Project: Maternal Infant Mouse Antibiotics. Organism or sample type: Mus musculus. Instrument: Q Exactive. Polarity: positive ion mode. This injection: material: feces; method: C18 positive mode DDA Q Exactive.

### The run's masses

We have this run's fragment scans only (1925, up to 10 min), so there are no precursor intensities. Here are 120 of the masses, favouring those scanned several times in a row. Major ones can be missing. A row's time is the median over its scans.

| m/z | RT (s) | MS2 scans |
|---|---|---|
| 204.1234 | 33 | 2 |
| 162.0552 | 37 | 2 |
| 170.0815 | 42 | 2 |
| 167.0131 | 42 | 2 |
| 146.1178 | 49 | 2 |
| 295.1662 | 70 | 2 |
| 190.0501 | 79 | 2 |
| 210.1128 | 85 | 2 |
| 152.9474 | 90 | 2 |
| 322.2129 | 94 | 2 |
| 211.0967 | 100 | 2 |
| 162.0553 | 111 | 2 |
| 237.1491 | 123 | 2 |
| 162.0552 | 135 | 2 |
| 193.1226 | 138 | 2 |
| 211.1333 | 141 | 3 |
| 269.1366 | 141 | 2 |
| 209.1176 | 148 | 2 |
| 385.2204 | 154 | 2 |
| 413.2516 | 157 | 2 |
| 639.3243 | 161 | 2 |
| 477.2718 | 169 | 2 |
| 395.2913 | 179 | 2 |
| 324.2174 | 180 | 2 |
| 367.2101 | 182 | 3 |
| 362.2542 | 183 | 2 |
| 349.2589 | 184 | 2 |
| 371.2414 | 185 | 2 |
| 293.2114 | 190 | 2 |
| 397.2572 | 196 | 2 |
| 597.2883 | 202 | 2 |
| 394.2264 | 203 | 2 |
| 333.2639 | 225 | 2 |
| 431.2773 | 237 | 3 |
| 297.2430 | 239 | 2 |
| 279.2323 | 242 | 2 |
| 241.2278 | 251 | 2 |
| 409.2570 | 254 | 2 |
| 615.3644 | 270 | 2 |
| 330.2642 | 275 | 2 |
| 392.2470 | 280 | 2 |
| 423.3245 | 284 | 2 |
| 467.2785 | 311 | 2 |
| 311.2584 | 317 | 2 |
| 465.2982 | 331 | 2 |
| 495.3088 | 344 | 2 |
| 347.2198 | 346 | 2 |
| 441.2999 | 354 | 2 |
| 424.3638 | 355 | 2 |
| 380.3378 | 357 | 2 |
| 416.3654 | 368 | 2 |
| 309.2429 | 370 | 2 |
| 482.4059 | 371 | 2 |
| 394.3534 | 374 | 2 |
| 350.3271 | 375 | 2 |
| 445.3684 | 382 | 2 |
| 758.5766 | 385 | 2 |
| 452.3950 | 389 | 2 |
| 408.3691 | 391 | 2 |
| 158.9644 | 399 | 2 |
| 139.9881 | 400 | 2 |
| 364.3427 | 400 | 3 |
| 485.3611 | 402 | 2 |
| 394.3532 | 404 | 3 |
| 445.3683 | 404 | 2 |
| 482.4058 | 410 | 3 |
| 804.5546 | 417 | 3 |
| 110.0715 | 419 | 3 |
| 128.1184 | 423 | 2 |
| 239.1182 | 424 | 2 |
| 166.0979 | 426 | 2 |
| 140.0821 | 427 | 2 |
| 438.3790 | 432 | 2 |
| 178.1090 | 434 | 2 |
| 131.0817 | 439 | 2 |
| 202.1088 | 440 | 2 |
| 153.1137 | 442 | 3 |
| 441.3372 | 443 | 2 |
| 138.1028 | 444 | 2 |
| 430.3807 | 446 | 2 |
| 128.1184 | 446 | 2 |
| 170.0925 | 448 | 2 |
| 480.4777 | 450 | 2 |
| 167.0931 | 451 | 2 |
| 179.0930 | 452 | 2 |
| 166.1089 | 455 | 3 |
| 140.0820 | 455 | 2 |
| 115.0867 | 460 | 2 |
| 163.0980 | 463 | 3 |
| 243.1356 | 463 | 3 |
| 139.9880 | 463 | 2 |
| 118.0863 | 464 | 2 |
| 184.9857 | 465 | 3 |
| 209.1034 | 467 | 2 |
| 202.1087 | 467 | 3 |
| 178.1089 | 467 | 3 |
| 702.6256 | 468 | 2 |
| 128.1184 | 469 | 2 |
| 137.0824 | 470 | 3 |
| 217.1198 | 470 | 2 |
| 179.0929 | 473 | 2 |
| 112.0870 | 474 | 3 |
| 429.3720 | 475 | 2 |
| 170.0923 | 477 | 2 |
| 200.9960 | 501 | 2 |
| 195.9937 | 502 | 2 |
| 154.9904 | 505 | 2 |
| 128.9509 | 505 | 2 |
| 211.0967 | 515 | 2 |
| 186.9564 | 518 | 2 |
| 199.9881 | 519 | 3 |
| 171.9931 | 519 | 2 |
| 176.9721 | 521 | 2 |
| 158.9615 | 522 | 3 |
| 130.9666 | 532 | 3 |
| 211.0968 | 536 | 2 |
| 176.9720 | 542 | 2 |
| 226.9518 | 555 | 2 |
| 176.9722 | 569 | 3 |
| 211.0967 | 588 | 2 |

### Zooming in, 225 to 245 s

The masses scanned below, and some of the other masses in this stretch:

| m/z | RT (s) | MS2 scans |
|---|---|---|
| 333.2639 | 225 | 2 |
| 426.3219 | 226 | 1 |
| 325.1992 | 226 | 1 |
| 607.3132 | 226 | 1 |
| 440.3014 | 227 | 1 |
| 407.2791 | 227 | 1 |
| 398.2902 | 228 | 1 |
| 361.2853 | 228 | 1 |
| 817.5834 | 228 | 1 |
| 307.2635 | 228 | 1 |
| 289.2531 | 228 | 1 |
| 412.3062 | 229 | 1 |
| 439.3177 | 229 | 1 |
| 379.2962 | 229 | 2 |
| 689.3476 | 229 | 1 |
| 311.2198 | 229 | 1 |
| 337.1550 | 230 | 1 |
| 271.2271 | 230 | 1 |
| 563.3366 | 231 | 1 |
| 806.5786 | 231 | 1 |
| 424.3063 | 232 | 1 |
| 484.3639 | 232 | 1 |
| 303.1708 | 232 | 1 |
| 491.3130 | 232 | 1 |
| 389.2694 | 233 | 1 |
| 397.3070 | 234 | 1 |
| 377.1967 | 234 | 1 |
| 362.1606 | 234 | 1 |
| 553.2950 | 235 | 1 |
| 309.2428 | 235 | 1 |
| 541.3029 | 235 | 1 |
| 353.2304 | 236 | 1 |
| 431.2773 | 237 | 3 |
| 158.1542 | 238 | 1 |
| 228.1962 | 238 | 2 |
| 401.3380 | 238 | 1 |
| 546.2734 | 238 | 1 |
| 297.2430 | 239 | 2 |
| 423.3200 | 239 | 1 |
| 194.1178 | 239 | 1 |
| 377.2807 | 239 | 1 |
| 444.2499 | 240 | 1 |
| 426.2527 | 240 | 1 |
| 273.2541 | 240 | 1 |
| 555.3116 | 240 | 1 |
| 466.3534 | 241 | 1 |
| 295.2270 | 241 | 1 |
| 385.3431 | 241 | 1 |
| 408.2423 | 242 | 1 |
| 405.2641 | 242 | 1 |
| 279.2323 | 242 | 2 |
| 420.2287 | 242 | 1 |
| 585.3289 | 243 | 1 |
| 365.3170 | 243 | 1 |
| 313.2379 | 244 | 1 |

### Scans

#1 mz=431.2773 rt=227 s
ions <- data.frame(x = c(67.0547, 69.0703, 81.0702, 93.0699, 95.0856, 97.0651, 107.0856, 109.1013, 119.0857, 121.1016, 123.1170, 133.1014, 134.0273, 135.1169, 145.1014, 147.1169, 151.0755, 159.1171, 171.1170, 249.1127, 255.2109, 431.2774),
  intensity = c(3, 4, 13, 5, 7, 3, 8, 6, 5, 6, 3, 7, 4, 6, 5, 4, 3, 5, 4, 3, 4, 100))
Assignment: Tentative composition C24H40NaO5+. (p = 0.55).
Fragment ions: 431.2774: C24H40NaO5+ precursor; 255.2109: C19H27+; 249.1127: C14H17O4+; 171.1170: C13H15+; 159.1171: C12H15+; 151.0755: C9H11O2+; 147.1169: C11H15+; 145.1014: C11H13+; 135.1169: C10H15+; 133.1014: C10H13+; 123.1170: C9H15+; 121.1016: C9H13+; 119.0857: C9H11+; 109.1013: C8H13+; 107.0856: C8H11+; 97.0651: C6H9O+; 95.0856: C7H11+; 93.0699: C7H9+; 81.0702: C6H9+; 69.0703: C5H9+; 67.0547: C5H7+

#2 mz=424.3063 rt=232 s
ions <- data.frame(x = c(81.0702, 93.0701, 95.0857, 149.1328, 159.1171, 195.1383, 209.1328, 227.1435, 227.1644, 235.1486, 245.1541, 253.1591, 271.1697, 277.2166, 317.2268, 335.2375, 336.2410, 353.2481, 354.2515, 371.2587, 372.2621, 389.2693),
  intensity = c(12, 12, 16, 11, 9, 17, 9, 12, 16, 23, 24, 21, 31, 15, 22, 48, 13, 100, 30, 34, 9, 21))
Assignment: [M+NH4]+ of C24H38O5; best candidate, uncertain: 7-Ketodeoxycholic acid, CC(CCC(=O)O)C1CCC2C3C(=O)CC4CC(O)CCC4(C)C3CC(O)C12C. (p = 0.65). Likely class: Steroids and steroid derivatives.
Fragment ions: 389.2693: C24H37O4+; 371.2587: C24H35O3+; 353.2481: C24H33O2+; 335.2375: C24H31O+; 277.2166: C18H29O2+; 227.1644: C13H23O3+; 227.1435: C16H19O+; 209.1328: C16H17+; 195.1383: C12H19O2+; 159.1171: C12H15+; 149.1328: C11H17+; 95.0857: C7H11+; 93.0701: C7H9+; 81.0702: C6H9+
Structure candidates for C24H38O5 [M+NH4]+, most likely first: 65% 7-Ketodeoxycholic acid, CC(CCC(=O)O)C1CCC2C3C(=O)CC4CC(O)CCC4(C)C3CC(O)C12C; 35% none of these

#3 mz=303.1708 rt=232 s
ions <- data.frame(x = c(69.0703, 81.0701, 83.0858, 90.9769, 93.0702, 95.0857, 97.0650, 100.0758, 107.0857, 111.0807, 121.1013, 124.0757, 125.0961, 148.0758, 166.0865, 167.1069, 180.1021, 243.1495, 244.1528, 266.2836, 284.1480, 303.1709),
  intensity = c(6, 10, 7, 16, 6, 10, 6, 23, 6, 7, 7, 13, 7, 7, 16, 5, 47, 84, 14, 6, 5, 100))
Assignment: Ion C17H23N2O3+, likely [M+H]+ of C17H22N2O3; structure open. (p = 0.79).
Fragment ions: 303.1709: C17H23N2O3+ precursor; 243.1495: C15H19N2O+; 180.1021: C10H14NO2+; 167.1069: C10H15O2+; 166.0865: C9H12NO2+; 148.0758: C9H10NO+; 125.0961: C8H13O+; 124.0757: C7H10NO+; 121.1013: C9H13+; 111.0807: C7H11O+; 107.0857: C8H11+; 100.0758: C5H10NO+; 97.0650: C6H9O+; 95.0857: C7H11+; 93.0702: C7H9+; 83.0858: C6H11+; 81.0701: C6H9+; 69.0703: C5H9+

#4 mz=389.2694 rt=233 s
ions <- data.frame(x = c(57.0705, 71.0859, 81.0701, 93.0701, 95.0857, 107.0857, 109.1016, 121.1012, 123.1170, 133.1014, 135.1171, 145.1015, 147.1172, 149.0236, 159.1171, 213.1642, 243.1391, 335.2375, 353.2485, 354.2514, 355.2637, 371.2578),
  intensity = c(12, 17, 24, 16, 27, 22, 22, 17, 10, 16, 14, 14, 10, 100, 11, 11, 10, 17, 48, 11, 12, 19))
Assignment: Appears at about the same time as scan 2, and the two masses fit one molecule, C24H38O5, as [M+NH4]+ there and [M+H-H2O]+ here. So this ion is probably C24H37O4+.
Fragment ions: 371.2578: C24H35O3+; 353.2485: C24H33O2+; 335.2375: C24H31O+; 243.1391: C16H19O2+; 213.1642: C16H21+; 159.1171: C12H15+; 149.0236: C8H5O3+; 147.1172: C11H15+; 145.1015: C11H13+; 135.1171: C10H15+; 133.1014: C10H13+; 123.1170: C9H15+; 121.1012: C9H13+; 109.1016: C8H13+; 107.0857: C8H11+; 95.0857: C7H11+; 93.0701: C7H9+; 81.0701: C6H9+; 71.0859: C5H11+; 57.0705: C4H9+

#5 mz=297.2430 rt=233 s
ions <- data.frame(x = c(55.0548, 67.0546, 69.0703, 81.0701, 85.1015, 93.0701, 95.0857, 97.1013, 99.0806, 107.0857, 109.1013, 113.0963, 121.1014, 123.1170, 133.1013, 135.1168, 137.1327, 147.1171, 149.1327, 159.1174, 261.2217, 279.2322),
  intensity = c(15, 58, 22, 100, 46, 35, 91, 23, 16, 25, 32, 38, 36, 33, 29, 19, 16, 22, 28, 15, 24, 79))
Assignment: A weak lead: FA 18:1;O2, C18H34O4, [M+H-H2O]+. (p = 0.54).
Fragment ions: 279.2322: C18H31O2+; 261.2217: C18H29O+; 159.1174: C12H15+; 149.1327: C11H17+; 147.1171: C11H15+; 137.1327: C10H17+; 135.1168: C10H15+; 133.1013: C10H13+; 123.1170: C9H15+; 121.1014: C9H13+; 113.0963: C7H13O+; 109.1013: C8H13+; 107.0857: C8H11+; 99.0806: C6H11O+; 97.1013: C7H13+; 95.0857: C7H11+; 93.0701: C7H9+; 85.1015: C6H13+; 81.0701: C6H9+; 69.0703: C5H9+; 67.0546: C5H7+; 55.0548: C4H7+

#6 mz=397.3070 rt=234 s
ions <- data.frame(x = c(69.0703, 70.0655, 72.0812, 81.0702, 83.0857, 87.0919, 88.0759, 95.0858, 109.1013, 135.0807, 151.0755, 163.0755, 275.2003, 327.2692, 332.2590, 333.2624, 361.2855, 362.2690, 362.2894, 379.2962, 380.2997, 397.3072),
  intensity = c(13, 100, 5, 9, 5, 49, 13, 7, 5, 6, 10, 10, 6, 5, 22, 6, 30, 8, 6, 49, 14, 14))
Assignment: Tentative composition C22H41N2O4+. (p = 0.73).
Fragment ions: 397.3072: C22H41N2O4+ precursor; 379.2962: C22H39N2O3+; 362.2690: C22H36NO3+; 361.2855: C22H37N2O2+; 332.2590: C21H34NO2+; 163.0755: C10H11O2+; 151.0755: C9H11O2+; 135.0807: C9H11O+; 109.1013: C8H13+; 95.0858: C7H11+; 88.0759: C4H10NO+; 87.0919: C4H11N2+; 83.0857: C6H11+; 81.0702: C6H9+; 72.0812: C4H10N+; 70.0655: C4H8N+; 69.0703: C5H9+

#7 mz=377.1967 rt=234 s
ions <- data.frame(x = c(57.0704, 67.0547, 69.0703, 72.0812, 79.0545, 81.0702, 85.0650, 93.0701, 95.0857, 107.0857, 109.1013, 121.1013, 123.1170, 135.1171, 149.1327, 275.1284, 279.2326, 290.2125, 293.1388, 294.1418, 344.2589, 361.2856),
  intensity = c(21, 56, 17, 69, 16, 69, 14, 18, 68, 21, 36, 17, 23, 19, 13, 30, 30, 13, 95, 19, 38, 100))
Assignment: Ion C21H29O6+, likely [M+H]+ of C21H28O6; structure open. (p = 0.83).
Fragment ions: 293.1388: C16H21O5+; 275.1284: C16H19O4+; 149.1327: C11H17+; 135.1171: C10H15+; 123.1170: C9H15+; 121.1013: C9H13+; 109.1013: C8H13+; 107.0857: C8H11+; 95.0857: C7H11+; 93.0701: C7H9+; 85.0650: C5H9O+; 81.0702: C6H9+; 79.0545: C6H7+; 69.0703: C5H9+; 67.0547: C5H7+; 57.0704: C4H9+

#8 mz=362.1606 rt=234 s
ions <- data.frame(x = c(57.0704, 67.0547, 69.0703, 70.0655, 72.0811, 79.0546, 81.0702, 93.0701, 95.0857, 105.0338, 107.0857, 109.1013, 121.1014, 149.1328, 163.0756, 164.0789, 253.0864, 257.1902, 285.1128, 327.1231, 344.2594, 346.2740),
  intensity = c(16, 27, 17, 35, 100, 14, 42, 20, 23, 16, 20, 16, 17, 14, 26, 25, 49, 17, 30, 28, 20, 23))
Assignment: Composition C19H24NO6+; not identified further. (p = 0.92).
Fragment ions: 327.1231: C19H19O5+; 285.1128: C17H17O4+; 253.0864: C16H13O3+; 163.0756: C10H11O2+; 149.1328: C11H17+; 121.1014: C9H13+; 109.1013: C8H13+; 107.0857: C8H11+; 105.0338: C7H5O+; 95.0857: C7H11+; 93.0701: C7H9+; 81.0702: C6H9+; 79.0546: C6H7+; 69.0703: C5H9+; 67.0547: C5H7+; 57.0704: C4H9+

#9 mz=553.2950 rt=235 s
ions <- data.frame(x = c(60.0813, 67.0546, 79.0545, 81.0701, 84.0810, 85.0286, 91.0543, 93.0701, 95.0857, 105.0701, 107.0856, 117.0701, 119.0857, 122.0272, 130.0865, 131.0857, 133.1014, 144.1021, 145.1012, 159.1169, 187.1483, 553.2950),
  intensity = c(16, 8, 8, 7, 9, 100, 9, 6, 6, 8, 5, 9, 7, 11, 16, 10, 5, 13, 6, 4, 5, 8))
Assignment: Formula candidates: C28H45N2O7S+ 0.66. If C28H45N2O7S+: fragment formulas: 187.1483 C14H19+, 159.1169 C12H15+, 145.1012 C11H13+, 144.1021 C7H14NO2+, 133.1014 C10H13+, 131.0857 C10H11+, 130.0865 C6H12NO2+, 122.0272 C3H8NO2S+, 119.0857 C9H11+, 117.0701 C9H9+, 107.0856 C8H11+, 105.0701 C8H9+, 95.0857 C7H11+, 93.0701 C7H9+, 91.0543 C7H7+, 85.0286 C4H5O2+, 84.0810 C5H10N+, 81.0701 C6H9+, 79.0545 C6H7+, 67.0546 C5H7+, 60.0813 C3H10N+.

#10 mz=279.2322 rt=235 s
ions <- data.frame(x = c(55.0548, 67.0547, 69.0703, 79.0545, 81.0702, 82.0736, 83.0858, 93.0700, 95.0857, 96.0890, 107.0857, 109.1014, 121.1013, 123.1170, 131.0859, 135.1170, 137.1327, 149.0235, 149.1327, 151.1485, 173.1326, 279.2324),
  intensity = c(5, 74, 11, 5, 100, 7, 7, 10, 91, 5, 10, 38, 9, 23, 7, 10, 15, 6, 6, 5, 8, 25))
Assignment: Comes out with scan 5, and together they fit one molecule, C18H34O4, as [M+H-H2O]+ there and [M+H-2H2O]+ here. That would make the ion C18H31O2+.
Fragment ions: 279.2324: C18H31O2+ precursor; 151.1485: C11H19+; 149.1327: C11H17+; 137.1327: C10H17+; 135.1170: C10H15+; 131.0859: C10H11+; 123.1170: C9H15+; 121.1013: C9H13+; 109.1014: C8H13+; 107.0857: C8H11+; 95.0857: C7H11+; 93.0700: C7H9+; 83.0858: C6H11+; 81.0702: C6H9+; 79.0545: C6H7+; 69.0703: C5H9+; 67.0547: C5H7+; 55.0548: C4H7+

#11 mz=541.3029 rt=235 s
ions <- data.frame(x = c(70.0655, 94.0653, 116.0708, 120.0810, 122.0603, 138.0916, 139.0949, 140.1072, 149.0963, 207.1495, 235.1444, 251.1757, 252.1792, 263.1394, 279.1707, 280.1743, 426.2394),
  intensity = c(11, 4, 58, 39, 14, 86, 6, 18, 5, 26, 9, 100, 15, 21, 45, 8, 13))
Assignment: Ion C29H41N4O6+, likely [M+H]+ of C29H40N4O6; structure open. (p = 0.73).
Fragment ions: 426.2394: C24H32N3O4+; 279.1707: C15H23N2O3+; 263.1394: C14H19N2O3+; 251.1757: C14H23N2O2+; 235.1444: C13H19N2O2+; 207.1495: C12H19N2O+; 149.0963: C10H13O+; 140.1072: C8H14NO+; 138.0916: C8H12NO+; 122.0603: C7H8NO+; 120.0810: C8H10N+; 116.0708: C5H10NO2+; 94.0653: C6H8N+; 70.0655: C4H8N+

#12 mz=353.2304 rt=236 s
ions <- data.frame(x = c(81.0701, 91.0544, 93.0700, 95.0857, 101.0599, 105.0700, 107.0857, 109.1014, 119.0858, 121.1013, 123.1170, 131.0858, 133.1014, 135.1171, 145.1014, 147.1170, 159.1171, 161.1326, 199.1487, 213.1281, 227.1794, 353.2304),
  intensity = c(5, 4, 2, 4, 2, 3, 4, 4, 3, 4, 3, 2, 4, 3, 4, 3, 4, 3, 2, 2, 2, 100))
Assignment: Ion C18H34NaO5+, likely [M+Na]+ of C18H34O5; structure open. This scan alone may not settle the call. (p = 0.71).
Fragment ions: 353.2304: C18H34NaO5+ precursor; 227.1794: C17H23+; 199.1487: C15H19+; 161.1326: C12H17+; 159.1171: C12H15+; 147.1170: C11H15+; 145.1014: C11H13+; 135.1171: C10H15+; 133.1014: C10H13+; 131.0858: C10H11+; 123.1170: C9H15+; 121.1013: C9H13+; 119.0858: C9H11+; 109.1014: C8H13+; 107.0857: C8H11+; 105.0700: C8H9+; 101.0599: C5H9O2+; 95.0857: C7H11+; 93.0700: C7H9+; 91.0544: C7H7+; 81.0701: C6H9+

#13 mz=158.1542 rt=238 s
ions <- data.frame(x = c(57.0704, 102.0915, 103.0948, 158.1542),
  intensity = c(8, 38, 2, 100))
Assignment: Ion C9H20NO+, likely [M+H]+ of C9H19NO; structure open. (p = 0.98).
Fragment ions: 158.1542: C9H20NO+ precursor; 102.0915: C5H12NO+; 57.0704: C4H9+

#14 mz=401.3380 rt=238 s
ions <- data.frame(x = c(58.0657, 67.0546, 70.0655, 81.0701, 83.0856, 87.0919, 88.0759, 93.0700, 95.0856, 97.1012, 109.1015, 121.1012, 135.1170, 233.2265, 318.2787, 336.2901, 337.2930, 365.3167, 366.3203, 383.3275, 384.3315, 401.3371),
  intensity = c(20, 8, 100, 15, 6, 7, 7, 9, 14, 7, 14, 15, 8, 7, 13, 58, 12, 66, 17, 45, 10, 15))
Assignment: Ion C22H45N2O4+, likely [M+H]+ of C22H44N2O4; structure open. (p = 0.95).
Fragment ions: 401.3371: C22H45N2O4+ precursor; 383.3275: C22H43N2O3+; 365.3167: C22H41N2O2+; 336.2901: C21H38NO2+; 318.2787: C21H36NO+; 135.1170: C10H15+; 121.1012: C9H13+; 109.1015: C8H13+; 97.1012: C7H13+; 95.0856: C7H11+; 93.0700: C7H9+; 88.0759: C4H10NO+; 87.0919: C4H11N2+; 83.0856: C6H11+; 81.0701: C6H9+; 70.0655: C4H8N+; 67.0546: C5H7+; 58.0657: C3H8N+

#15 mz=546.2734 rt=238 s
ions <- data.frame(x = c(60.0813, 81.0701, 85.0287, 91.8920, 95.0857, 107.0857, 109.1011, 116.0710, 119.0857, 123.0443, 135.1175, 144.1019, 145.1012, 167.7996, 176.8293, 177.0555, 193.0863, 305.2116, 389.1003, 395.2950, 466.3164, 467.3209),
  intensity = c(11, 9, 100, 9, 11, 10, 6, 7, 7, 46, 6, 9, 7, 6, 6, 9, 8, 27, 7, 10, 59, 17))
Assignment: Ion C26H44NO9S+, likely [M+H]+ of C26H43NO9S; structure open. (p = 0.89).
Fragment ions: 466.3164: C26H44NO6+; 305.2116: C19H29O3+; 193.0863: C11H13O3+; 177.0555: C10H9O3+; 145.1012: C11H13+; 144.1019: C7H14NO2+; 135.1175: C10H15+; 123.0443: C7H7O2+; 119.0857: C9H11+; 116.0710: C5H10NO2+; 109.1011: C8H13+; 107.0857: C8H11+; 95.0857: C7H11+; 85.0287: C4H5O2+; 81.0701: C6H9+; 60.0813: C3H10N+
Structure candidates for C26H43NO9S [M+H]+, most likely first: 22% C[N+](C)(C)CC(CC(=O)[O-])OC(=O)CCCCCCCCCCCCc1cc(O)cc(OS(=O)(=O)O)c1 (in silico); 78% none of these

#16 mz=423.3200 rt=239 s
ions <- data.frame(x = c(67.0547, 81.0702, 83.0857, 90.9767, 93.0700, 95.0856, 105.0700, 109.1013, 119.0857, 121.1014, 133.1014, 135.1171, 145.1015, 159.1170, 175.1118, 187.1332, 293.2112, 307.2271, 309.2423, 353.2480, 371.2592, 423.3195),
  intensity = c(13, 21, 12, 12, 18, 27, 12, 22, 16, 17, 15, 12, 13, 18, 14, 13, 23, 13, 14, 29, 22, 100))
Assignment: Appears at about the same time as scan 14, and the two masses fit one molecule, C22H44N2O4, as [M+H]+ there and [M+Na]+ here. So this ion is probably C22H44N2NaO4+.
Fragment ions: 423.3195: C22H44N2NaO4+ precursor; 309.2423: C19H33O3+; 307.2271: C19H31O3+; 187.1332: C10H19O3+; 175.1118: C12H15O+; 159.1170: C12H15+; 145.1015: C11H13+; 135.1171: C10H15+; 133.1014: C10H13+; 121.1014: C9H13+; 119.0857: C9H11+; 109.1013: C8H13+; 105.0700: C8H9+; 95.0856: C7H11+; 93.0700: C7H9+; 83.0857: C6H11+; 81.0702: C6H9+; 67.0547: C5H7+

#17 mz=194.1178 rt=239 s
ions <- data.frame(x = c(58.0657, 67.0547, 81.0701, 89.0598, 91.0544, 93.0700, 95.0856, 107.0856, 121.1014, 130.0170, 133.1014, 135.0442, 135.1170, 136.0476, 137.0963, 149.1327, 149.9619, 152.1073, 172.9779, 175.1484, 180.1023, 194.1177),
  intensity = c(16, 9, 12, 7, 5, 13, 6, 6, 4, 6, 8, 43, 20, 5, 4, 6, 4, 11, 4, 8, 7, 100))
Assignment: Composition C11H16NO2+; not identified further. (p = 0.96).
Fragment ions: 194.1177: C11H16NO2+ precursor; 180.1023: C10H14NO2+; 152.1073: C9H14NO+; 137.0963: C9H13O+; 135.1170: C10H15+; 135.0442: C8H7O2+; 133.1014: C10H13+; 121.1014: C9H13+; 107.0856: C8H11+; 95.0856: C7H11+; 93.0700: C7H9+; 91.0544: C7H7+; 81.0701: C6H9+; 67.0547: C5H7+; 58.0657: C3H8N+
Structure candidates for C11H16NO2 [M]+, most likely first: 7% (4-carboxyphenyl)methyl-trimethylazanium, C[N+](C)(C)Cc1ccc(C(=O)O)cc1; 3% (3-carboxyphenyl)methyl-trimethylazanium, C[N+](C)(C)Cc1cccc(C(=O)O)c1; 90% none of these

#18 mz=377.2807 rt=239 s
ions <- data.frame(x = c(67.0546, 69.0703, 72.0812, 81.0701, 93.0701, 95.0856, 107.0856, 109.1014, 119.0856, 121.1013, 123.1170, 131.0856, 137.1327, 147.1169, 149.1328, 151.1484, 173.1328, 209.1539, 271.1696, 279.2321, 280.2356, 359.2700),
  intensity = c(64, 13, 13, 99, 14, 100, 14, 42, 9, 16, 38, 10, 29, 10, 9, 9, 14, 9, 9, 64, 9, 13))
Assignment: Tentative composition C22H37N2O3+. This scan alone may not settle the call. (p = 0.85).
Fragment ions: 359.2700: C22H35N2O2+; 279.2321: C18H31O2+; 209.1539: C13H21O2+; 173.1328: C13H17+; 151.1484: C11H19+; 149.1328: C11H17+; 147.1169: C11H15+; 137.1327: C10H17+; 131.0856: C10H11+; 123.1170: C9H15+; 121.1013: C9H13+; 119.0856: C9H11+; 109.1014: C8H13+; 107.0856: C8H11+; 95.0856: C7H11+; 93.0701: C7H9+; 81.0701: C6H9+; 72.0812: C4H10N+; 69.0703: C5H9+; 67.0546: C5H7+

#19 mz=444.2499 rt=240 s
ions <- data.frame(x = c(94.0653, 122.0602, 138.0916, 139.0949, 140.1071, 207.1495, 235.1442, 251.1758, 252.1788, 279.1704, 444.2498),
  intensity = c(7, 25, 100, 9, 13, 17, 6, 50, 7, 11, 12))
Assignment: Formula candidates: C24H34N3O5+ 0.74. If right, neutral C24H33N3O5, [M+H]+. If C24H34N3O5+: peaks explained: 279.1704 C15H23N2O3+, 251.1758 C14H23N2O2+, 235.1442 C13H19N2O2+, 207.1495 C12H19N2O+, 140.1071 C8H14NO+, 138.0916 C8H12NO+, 122.0602 C7H8NO+, 94.0653 C6H8N+.

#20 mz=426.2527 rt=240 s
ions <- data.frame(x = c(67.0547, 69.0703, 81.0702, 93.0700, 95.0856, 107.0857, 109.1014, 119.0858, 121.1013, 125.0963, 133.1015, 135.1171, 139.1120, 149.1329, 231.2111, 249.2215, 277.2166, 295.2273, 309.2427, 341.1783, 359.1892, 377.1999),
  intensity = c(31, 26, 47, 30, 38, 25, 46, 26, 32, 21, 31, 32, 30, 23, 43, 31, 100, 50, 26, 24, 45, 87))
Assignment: Ion C19H40NO7S+, likely [M+NH4]+ of C19H36O7S; structure open. (p = 0.76).
Fragment ions: 377.1999: C18H33O6S+; 359.1892: C18H31O5S+; 341.1783: C18H29O4S+; 295.2273: C18H31O3+; 277.2166: C18H29O2+; 249.2215: C17H29O+; 231.2111: C17H27+; 149.1329: C11H17+; 139.1120: C9H15O+; 135.1171: C10H15+; 133.1015: C10H13+; 125.0963: C8H13O+; 121.1013: C9H13+; 119.0858: C9H11+; 109.1014: C8H13+; 107.0857: C8H11+; 95.0856: C7H11+; 93.0700: C7H9+; 81.0702: C6H9+; 69.0703: C5H9+; 67.0547: C5H7+

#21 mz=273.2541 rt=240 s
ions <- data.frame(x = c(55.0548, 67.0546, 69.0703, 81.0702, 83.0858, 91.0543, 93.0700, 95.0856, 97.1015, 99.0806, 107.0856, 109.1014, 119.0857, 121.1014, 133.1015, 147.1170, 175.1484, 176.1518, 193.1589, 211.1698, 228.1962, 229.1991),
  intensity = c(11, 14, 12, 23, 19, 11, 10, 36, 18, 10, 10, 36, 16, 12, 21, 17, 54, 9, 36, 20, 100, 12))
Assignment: Mass differences fit C2H7N to 228.1962. Small ions: 109.1014 C8H13+, 99.0806 C6H11O+, 97.1015 C7H13+, 95.0856 C7H11+, 83.0858 C6H11+, 81.0702 C6H9+, 69.0703 C5H9+, 67.0546 C5H7+, 55.0548 C4H7+. Formula candidates: C15H33N2O2+ 0.32.

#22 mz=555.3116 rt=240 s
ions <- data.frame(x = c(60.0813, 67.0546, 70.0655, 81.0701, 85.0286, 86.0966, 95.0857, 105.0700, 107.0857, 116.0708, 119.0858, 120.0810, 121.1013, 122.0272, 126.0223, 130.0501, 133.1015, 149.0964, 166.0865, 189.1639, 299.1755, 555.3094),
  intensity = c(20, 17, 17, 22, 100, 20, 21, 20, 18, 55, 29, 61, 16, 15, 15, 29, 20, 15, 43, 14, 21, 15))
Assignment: Small ions: 166.0865 C9H12NO2+, 149.0964 C10H13O+, 133.1015 C10H13+, 130.0501 C5H8NO3+, 121.1013 C9H13+, 120.0810 C8H10N+, 119.0858 C9H11+, 116.0708 C5H10NO2+, 107.0857 C8H11+, 105.0700 C8H9+, 95.0857 C7H11+, 86.0966 C5H12N+, 85.0286 C4H5O2+, 81.0701 C6H9+, 70.0655 C4H8N+, 67.0546 C5H7+, 60.0813 C3H10N+. Possible markers: 120.0810 (phenylalanine immonium), 86.0966 (leucine or isoleucine immonium), 85.0286 (the acylcarnitine marker). Formula candidates: C28H47N2O7S+ 0.11.

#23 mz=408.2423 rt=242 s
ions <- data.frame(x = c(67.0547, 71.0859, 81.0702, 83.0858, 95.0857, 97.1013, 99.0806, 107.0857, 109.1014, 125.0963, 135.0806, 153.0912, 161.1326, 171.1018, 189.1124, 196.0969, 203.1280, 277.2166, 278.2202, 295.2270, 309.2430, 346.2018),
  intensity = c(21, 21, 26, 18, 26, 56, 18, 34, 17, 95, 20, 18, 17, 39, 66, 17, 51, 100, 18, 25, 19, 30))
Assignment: Small ions: 171.1018 C9H15O3+, 161.1326 C12H17+, 153.0912 C9H13O2+, 135.0806 C9H11O+, 125.0963 C8H13O+, 109.1014 C8H13+, 107.0857 C8H11+, 99.0806 C6H11O+, 97.1013 C7H13+, 95.0857 C7H11+, 83.0858 C6H11+, 81.0702 C6H9+, 71.0859 C5H11+, 67.0547 C5H7+. Formula candidates: C19H38NO6S+ 0.32.

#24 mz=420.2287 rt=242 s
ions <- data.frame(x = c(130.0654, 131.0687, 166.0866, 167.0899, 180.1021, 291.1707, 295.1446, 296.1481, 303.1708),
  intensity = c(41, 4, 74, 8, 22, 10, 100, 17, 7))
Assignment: Tentative composition C25H30N3O3+. (p = 0.61).
Fragment ions: 303.1708: C17H23N2O3+; 295.1446: C18H19N2O2+; 291.1707: C16H23N2O3+; 180.1021: C10H14NO2+; 166.0866: C9H12NO2+; 130.0654: C9H8N+

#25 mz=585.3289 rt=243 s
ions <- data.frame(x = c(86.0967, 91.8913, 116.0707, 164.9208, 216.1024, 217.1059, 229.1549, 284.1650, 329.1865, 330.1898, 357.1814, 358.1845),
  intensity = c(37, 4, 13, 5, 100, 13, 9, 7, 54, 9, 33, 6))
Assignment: Small ions: 116.0707 C5H10NO2+, 86.0967 C5H12N+. Possible markers: 86.0967 (leucine or isoleucine immonium). Formula candidates: C31H45N4O7+ 0.14.

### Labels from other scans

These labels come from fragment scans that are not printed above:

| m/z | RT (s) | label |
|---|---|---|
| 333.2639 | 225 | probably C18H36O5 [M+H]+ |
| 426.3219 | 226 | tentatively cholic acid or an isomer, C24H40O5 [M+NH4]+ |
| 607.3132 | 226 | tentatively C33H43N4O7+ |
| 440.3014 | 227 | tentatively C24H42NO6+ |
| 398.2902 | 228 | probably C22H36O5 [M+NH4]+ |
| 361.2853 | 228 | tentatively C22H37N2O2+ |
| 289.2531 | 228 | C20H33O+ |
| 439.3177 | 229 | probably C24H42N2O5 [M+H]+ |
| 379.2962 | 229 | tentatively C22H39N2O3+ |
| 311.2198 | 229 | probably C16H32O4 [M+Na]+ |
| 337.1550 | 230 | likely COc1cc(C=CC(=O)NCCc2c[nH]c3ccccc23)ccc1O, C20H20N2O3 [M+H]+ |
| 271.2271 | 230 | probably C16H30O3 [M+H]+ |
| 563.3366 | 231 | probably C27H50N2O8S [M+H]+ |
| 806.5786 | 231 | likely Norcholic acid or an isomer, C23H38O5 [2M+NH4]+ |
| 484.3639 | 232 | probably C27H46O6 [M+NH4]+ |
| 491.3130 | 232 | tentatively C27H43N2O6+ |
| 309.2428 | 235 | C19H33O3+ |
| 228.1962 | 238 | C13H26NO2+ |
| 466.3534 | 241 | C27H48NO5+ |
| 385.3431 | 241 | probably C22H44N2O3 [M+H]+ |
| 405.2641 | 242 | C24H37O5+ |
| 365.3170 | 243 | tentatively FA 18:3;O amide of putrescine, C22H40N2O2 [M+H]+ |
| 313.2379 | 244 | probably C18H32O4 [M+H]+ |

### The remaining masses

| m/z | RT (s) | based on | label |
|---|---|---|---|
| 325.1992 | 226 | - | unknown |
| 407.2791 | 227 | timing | probably [M+H]+ of the molecule that gives 424.3063 (tentatively 7-Ketodeoxycholic acid) |
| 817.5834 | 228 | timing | probably [2M+H]+ of the molecule that gives 426.3219 (tentatively cholic acid or an isomer) |
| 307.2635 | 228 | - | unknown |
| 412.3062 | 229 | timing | probably [M+NH4]+ of the molecule that gives 806.5786 (likely Norcholic acid or an isomer) |
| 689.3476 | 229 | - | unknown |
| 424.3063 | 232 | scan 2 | tentatively 7-Ketodeoxycholic acid, C24H38O5 [M+NH4]+ |
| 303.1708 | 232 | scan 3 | probably C17H22N2O3 [M+H]+ |
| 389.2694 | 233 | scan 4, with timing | probably [M+H-H2O]+ of the molecule that gives 424.3063 (tentatively 7-Ketodeoxycholic acid) |
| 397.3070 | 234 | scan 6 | tentatively C22H41N2O4+ |
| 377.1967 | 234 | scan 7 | probably C21H28O6 [M+H]+ |
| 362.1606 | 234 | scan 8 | C19H24NO6+ |
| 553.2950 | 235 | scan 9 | unknown |
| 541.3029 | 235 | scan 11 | probably C29H40N4O6 [M+H]+ |
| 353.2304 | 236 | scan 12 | probably C18H34O5 [M+Na]+ |
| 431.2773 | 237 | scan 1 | tentatively C24H40NaO5+ |
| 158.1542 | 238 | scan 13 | probably C9H19NO [M+H]+ |
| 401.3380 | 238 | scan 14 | probably C22H44N2O4 [M+H]+ |
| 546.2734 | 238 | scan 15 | probably C26H43NO9S [M+H]+ |
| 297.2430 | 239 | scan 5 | tentatively FA 18:1;O2, C18H34O4 [M+H-H2O]+ |
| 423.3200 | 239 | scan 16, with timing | probably [M+Na]+ of the molecule that gives 401.3380 (C22H44N2O4) |
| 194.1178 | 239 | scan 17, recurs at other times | C11H16NO2+ (perhaps background, or a peak's tail) |
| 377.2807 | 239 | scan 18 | tentatively C22H37N2O3+ |
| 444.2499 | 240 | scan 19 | unknown |
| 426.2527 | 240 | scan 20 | probably C19H36O7S [M+NH4]+ |
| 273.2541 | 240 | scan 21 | unknown |
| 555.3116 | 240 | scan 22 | unknown |
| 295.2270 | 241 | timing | probably [M+H-H2O]+ of the molecule that gives 313.2379 (C18H32O4) |
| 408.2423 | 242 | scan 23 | unknown |
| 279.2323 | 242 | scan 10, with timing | probably [M+H-2H2O]+ of the molecule that gives 297.2430 (tentatively FA 18:1;O2) |
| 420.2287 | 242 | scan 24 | tentatively C25H30N3O3+ |
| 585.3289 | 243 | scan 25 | unknown |

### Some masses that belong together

- At 226 s, 2 masses probably come from one molecule, tentatively cholic acid or an isomer (C24H40O5): 426.3219 [M+NH4]+ and 817.5834 [2M+H]+.
- At 231 s, 2 masses probably come from one molecule, likely Norcholic acid or an isomer (C23H38O5): 806.5786 [2M+NH4]+ and 412.3062 [M+NH4]+.
- At 232 s, 3 masses probably come from one molecule, tentatively 7-Ketodeoxycholic acid (C24H38O5): 424.3063 [M+NH4]+, 407.2791 [M+H]+ and 389.2694 [M+H-H2O]+.
- At 238 s, 2 masses probably come from one molecule, C22H44N2O4: 401.3380 [M+H]+ and 423.3200 [M+Na]+.
- At 239 s, 2 masses probably come from one molecule, tentatively FA 18:1;O2 (C18H34O4): 297.2430 [M+H-H2O]+ and 279.2323 [M+H-2H2O]+.
- At 244 s, 2 masses probably come from one molecule, C18H32O4: 313.2379 [M+H]+ and 295.2270 [M+H-H2O]+.